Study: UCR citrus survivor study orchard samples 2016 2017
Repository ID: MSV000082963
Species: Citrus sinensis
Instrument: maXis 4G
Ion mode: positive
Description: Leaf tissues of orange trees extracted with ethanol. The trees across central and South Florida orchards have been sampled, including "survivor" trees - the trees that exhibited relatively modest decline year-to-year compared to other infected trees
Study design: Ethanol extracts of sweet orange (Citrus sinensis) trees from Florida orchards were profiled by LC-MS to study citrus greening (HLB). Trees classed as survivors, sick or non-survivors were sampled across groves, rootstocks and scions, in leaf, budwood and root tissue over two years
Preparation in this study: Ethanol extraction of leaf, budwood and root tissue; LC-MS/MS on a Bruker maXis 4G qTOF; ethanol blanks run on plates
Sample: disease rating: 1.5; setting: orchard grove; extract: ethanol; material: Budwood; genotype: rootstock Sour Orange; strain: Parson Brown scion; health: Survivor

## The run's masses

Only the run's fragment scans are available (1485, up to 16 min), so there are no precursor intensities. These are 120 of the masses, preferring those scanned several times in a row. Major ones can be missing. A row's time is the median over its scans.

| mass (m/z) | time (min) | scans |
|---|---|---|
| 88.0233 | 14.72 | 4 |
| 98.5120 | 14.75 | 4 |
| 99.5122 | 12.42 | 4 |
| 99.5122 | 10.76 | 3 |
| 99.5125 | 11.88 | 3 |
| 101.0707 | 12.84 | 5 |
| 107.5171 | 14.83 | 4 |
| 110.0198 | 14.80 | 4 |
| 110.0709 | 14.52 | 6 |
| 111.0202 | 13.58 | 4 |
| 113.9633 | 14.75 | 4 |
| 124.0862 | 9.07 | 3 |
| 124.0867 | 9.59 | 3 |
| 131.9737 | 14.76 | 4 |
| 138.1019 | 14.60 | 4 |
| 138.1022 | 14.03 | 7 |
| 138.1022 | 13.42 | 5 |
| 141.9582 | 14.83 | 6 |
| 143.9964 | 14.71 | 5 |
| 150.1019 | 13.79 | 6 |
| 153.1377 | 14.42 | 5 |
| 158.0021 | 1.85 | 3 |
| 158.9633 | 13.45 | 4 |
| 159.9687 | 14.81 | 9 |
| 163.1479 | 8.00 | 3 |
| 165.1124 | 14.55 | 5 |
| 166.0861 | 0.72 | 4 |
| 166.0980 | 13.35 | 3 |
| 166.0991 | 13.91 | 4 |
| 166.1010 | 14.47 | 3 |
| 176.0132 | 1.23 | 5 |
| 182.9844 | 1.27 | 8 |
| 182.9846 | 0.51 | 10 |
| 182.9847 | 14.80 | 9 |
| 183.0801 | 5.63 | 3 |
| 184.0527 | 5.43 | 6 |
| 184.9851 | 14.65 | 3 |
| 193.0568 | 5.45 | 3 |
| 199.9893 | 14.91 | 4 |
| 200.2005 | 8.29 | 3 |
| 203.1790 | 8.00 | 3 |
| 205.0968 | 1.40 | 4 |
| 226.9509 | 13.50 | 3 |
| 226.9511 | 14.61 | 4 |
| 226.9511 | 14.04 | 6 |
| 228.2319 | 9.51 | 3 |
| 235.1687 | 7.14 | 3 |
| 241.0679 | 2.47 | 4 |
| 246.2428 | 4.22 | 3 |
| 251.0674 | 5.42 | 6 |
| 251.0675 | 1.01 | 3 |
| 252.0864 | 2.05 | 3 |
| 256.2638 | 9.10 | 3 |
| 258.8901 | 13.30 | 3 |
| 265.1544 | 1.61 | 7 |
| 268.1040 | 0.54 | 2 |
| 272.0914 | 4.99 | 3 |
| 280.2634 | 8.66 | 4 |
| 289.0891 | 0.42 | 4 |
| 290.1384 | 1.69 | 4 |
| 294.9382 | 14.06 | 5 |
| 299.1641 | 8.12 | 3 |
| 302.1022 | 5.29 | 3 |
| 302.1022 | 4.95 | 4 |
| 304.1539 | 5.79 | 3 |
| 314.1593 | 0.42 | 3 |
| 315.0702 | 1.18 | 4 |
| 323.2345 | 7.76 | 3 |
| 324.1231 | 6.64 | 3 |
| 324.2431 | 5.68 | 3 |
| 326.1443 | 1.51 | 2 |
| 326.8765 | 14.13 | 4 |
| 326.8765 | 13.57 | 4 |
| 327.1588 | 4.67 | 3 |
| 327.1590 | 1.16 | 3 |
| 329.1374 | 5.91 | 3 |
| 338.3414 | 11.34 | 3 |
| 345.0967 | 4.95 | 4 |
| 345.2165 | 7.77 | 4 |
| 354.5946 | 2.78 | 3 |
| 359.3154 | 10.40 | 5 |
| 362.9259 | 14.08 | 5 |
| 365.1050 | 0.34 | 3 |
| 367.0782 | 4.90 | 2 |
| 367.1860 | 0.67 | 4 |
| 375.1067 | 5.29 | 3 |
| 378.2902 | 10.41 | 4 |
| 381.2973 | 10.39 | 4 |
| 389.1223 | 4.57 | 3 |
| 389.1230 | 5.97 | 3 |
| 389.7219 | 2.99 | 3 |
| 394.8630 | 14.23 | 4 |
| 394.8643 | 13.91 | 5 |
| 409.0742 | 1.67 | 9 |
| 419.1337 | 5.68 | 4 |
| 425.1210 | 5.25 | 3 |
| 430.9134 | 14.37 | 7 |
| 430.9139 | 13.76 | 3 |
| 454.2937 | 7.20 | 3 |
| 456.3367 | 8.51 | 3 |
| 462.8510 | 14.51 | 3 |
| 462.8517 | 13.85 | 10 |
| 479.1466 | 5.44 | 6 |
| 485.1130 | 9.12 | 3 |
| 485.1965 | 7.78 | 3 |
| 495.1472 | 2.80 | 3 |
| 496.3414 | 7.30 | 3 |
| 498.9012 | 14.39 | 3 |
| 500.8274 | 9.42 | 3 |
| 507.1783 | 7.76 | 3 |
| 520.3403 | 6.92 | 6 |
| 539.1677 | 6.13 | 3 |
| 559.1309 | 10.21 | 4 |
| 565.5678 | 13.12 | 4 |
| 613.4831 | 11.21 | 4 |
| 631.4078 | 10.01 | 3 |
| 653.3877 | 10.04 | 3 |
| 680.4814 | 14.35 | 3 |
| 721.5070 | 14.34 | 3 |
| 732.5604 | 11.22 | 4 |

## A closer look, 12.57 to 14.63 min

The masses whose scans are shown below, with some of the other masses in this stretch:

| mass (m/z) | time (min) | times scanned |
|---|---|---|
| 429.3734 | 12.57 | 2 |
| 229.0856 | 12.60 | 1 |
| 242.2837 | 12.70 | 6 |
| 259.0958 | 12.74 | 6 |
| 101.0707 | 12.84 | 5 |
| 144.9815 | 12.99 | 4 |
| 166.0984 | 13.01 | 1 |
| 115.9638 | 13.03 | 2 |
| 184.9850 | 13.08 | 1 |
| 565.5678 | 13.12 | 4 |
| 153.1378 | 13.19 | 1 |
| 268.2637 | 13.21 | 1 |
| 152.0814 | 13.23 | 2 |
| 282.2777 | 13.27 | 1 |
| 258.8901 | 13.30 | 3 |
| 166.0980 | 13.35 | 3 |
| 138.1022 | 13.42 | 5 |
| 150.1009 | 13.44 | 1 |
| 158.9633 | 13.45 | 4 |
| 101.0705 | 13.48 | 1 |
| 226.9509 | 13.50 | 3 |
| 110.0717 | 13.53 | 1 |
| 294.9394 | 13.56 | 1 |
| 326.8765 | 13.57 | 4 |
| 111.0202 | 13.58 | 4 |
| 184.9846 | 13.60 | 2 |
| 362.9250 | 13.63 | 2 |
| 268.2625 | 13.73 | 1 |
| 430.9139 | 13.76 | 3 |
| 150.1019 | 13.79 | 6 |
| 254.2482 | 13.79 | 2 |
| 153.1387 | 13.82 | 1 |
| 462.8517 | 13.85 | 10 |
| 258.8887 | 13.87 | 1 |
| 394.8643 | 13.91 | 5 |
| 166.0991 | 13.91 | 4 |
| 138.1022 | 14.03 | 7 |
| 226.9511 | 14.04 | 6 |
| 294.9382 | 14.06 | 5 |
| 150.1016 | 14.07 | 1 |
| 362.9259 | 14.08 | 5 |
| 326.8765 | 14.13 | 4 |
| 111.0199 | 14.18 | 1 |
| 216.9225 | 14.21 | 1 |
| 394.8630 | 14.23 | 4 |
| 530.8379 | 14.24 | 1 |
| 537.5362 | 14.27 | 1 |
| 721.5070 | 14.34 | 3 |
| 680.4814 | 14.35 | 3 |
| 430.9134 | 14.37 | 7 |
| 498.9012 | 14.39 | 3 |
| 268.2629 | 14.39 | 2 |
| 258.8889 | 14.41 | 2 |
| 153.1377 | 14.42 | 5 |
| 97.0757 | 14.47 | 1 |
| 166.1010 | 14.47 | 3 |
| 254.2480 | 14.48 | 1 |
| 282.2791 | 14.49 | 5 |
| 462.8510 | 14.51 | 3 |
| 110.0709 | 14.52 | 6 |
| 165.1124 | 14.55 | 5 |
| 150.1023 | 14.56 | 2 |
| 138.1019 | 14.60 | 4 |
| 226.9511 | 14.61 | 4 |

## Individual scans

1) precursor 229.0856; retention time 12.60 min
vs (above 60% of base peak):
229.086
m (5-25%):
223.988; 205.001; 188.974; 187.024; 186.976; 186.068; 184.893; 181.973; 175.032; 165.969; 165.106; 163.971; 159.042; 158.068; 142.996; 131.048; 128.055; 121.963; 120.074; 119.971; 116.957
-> Ion formula probably C14H13O3+.

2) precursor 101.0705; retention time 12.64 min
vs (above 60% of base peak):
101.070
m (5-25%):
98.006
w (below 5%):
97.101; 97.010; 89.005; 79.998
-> Ion formula probably C4H9N2O+.

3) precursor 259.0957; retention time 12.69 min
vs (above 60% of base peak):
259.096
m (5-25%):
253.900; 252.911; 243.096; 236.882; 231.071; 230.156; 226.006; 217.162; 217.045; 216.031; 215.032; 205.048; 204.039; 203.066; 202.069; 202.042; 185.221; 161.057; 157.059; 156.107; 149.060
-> The ion is C15H15O4+. A better scan would help confirm this.

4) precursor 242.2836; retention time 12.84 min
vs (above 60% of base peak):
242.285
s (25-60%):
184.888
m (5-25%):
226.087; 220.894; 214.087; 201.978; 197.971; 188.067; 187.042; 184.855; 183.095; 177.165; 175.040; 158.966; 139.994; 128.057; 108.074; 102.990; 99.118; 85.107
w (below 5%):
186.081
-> Ion formula probably C16H36N+.

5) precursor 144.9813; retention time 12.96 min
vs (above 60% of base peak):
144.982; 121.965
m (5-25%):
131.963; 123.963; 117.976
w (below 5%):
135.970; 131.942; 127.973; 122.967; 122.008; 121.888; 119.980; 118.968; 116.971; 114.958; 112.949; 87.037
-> Likely inorganic or metal-containing ion.

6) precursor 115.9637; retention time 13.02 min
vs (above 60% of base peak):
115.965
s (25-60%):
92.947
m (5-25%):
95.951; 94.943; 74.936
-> Likely inorganic or metal-containing ion. A better scan would help confirm this.

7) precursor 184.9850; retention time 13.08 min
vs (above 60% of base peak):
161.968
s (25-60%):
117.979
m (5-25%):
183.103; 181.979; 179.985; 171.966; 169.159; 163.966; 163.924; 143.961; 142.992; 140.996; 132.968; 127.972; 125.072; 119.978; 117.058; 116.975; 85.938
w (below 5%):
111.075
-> Likely inorganic or metal-containing ion.

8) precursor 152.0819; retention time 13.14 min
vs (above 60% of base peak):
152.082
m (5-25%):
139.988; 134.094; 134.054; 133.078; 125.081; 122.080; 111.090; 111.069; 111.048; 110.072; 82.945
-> Ion formula probably C7H10N3O+. A better scan would help confirm this.

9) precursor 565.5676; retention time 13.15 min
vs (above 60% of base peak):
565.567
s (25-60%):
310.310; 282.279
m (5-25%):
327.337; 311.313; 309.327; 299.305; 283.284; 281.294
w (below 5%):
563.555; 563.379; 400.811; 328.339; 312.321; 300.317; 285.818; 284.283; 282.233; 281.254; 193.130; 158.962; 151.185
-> [M+H]+ of C36H72N2O2; probably N-[2-(hexadecanoylamino)ethyl]octadecanamide, CCCCCCCCCCCCCCCCCC(=O)NCCNC(=O)CCCCCCCCCCCCCCC or a near isomer.
Fragment ions: 281.294: C18H37N2+ | 282.279: C18H36NO+ | 299.305: C18H39N2O+ | 309.327: C20H41N2+ | 310.310: C20H40NO+ | 327.337: C20H43N2O+ | 565.567: precursor

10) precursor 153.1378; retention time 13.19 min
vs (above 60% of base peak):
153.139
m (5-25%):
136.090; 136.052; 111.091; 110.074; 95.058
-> Ion formula probably C9H17N2+. A better scan would help confirm this.

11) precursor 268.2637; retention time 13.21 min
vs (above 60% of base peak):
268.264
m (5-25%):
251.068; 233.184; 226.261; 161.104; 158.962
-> Ion formula probably C17H34NO+. A better scan would help confirm this.

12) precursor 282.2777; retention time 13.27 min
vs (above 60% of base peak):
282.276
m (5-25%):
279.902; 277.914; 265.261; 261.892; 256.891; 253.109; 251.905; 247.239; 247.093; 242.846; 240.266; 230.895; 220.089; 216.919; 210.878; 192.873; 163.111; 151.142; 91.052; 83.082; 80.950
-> Ion formula probably C18H36NO+. A better scan would help confirm this. Much of the strong signal is not assigned to this ion.

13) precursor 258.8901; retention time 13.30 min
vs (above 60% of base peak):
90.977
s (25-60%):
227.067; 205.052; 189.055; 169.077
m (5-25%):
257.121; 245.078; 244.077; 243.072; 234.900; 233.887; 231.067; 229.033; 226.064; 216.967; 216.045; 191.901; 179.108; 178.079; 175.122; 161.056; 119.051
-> Probably not a sample metabolite as such: salt cluster ion, CH5O4Cl2Na3K+. A better scan would help confirm this.

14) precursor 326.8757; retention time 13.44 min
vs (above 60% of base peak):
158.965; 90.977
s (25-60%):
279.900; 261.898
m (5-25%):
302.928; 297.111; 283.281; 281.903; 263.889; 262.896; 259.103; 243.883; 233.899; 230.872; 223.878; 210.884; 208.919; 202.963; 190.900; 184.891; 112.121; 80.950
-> Likely inorganic or metal-containing ion. A better scan would help confirm this.

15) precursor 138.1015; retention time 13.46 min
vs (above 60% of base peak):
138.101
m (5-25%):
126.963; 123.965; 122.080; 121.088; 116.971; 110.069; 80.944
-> Ion formula probably C7H12N3+. A better scan would help confirm this.

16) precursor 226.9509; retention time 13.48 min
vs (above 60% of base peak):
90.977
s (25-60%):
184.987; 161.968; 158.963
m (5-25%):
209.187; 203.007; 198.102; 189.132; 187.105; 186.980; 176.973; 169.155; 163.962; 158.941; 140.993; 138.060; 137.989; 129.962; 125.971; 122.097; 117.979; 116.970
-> Likely salt cluster ion.

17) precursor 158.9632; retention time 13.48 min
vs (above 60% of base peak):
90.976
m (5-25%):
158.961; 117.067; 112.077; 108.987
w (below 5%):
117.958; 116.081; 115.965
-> Likely salt cluster ion.

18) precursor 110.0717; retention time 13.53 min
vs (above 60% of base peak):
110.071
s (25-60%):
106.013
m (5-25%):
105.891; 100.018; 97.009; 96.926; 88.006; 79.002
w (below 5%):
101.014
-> C5H8N3+; most likely C5H7N3 as [M+H]+. No structure assigned.

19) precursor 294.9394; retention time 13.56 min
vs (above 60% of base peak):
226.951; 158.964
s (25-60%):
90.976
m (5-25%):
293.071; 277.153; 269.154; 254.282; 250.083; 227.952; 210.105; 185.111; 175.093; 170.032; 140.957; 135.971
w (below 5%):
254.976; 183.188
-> Likely salt cluster ion.

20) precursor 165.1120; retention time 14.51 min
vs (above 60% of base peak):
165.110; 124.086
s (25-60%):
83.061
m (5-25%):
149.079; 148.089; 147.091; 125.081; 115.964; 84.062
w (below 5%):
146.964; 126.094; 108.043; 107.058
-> Tentative formulas, best first: C8H13N4+ 0.54. If C8H13N4+: assigned ions: 124.086 C6H10N3+, 83.061 C4H7N2+. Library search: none.

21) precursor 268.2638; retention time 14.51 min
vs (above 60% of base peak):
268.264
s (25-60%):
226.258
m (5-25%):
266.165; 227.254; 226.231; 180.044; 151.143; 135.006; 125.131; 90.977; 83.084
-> Ion formula probably C17H34NO+. A better scan would help confirm this.

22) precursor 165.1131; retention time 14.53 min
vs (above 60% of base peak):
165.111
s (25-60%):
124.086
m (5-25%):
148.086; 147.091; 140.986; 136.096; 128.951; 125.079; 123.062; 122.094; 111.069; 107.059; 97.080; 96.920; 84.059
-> Neutral losses: NH3 to 148.086. No confident formula. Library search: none.

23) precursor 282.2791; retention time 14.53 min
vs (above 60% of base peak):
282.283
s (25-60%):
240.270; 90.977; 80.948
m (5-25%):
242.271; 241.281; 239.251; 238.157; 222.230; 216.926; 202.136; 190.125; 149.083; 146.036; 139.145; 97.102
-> Neutral losses: C2H2O to 240.270. Low-mass fragments fit 97.102 C7H13+. No confident formula. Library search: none.

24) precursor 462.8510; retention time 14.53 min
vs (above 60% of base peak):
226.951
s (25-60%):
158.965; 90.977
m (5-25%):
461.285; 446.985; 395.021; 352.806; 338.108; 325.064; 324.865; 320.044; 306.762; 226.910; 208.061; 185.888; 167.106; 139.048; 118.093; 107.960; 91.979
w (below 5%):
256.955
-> Likely inorganic or metal-containing ion. A better scan would help confirm this.

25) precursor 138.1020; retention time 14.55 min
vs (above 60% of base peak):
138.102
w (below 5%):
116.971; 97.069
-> Ion formula probably C7H12N3+. A better scan would help confirm this.

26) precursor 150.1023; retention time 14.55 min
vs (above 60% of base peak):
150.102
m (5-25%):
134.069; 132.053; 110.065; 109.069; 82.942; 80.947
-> Ion formula probably C8H12N3+. A better scan would help confirm this.

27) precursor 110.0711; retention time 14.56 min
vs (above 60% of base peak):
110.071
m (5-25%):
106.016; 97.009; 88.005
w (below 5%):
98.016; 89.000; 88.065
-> C5H8N3+; most likely C5H7N3 as [M+H]+. No structure assigned.

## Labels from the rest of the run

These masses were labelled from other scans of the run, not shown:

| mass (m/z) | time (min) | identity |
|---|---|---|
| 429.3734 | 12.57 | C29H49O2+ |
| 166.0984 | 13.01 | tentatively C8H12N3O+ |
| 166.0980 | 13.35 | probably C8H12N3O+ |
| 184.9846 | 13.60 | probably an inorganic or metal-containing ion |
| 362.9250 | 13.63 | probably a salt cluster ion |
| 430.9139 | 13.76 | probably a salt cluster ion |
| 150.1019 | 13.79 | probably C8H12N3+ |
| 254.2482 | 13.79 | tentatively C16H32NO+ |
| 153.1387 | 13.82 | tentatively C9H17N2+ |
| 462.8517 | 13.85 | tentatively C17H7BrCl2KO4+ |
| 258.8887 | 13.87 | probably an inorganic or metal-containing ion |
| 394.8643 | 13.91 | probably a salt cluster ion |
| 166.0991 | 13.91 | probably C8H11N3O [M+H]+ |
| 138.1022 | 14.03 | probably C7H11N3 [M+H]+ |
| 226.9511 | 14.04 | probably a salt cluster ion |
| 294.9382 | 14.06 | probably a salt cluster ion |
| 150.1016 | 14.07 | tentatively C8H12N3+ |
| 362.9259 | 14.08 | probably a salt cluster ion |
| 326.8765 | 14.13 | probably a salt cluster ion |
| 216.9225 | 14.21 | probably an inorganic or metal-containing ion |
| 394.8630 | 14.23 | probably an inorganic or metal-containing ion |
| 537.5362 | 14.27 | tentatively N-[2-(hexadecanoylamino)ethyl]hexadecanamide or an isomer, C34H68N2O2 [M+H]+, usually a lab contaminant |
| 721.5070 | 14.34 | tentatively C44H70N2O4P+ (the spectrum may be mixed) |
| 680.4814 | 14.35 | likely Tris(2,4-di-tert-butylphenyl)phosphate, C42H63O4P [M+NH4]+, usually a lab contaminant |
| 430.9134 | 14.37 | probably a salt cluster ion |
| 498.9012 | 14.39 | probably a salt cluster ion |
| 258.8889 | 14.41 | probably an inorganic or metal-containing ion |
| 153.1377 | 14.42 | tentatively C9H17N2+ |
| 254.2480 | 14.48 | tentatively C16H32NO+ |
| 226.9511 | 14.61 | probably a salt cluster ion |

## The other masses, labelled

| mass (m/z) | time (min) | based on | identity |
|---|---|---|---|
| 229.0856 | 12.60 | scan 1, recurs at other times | tentatively C14H13O3+ (perhaps background, or a peak's tail) |
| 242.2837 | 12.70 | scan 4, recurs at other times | tentatively C16H36N+ (perhaps background, or a peak's tail) |
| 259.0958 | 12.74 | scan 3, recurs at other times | probably C15H15O4+ (perhaps background, or a peak's tail) |
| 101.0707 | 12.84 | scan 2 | tentatively C4H9N2O+ |
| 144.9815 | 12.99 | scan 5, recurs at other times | probably an inorganic or metal-containing ion (perhaps background, or a peak's tail) |
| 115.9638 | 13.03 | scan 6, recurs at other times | probably an inorganic or metal-containing ion (perhaps background, or a peak's tail) |
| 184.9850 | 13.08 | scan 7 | probably an inorganic or metal-containing ion |
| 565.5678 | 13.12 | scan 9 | likely N-[2-(hexadecanoylamino)ethyl]octadecanamide or an isomer, C36H72N2O2 [M+H]+, usually a lab contaminant |
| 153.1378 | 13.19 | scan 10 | tentatively C9H17N2+ |
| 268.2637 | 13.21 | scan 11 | tentatively C17H34NO+ |
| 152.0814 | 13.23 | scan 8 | tentatively C7H10N3O+ |
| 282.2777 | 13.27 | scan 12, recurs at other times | tentatively C18H36NO+ (the spectrum may be mixed) (perhaps background, or a peak's tail) |
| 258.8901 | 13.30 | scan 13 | probably a salt cluster ion |
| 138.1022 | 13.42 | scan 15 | tentatively C7H12N3+ |
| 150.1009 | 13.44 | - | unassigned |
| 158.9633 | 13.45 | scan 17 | probably a salt cluster ion |
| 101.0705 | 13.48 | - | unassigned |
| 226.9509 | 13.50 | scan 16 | probably a salt cluster ion |
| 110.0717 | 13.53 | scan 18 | probably C5H7N3 [M+H]+ |
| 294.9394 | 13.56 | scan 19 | probably a salt cluster ion |
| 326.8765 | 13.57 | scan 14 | probably an inorganic or metal-containing ion |
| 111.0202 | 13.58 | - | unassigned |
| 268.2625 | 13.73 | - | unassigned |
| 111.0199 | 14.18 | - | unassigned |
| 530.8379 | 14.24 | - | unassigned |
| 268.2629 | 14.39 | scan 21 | tentatively C17H34NO+ |
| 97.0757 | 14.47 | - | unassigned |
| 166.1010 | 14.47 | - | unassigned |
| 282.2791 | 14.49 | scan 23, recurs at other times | unassigned (perhaps background, or a peak's tail) |
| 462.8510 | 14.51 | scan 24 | probably an inorganic or metal-containing ion |
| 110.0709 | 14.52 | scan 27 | probably C5H7N3 [M+H]+ |
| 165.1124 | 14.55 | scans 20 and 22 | unassigned |
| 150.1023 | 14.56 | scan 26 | tentatively C8H12N3+ |
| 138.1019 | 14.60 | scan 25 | tentatively C7H12N3+ |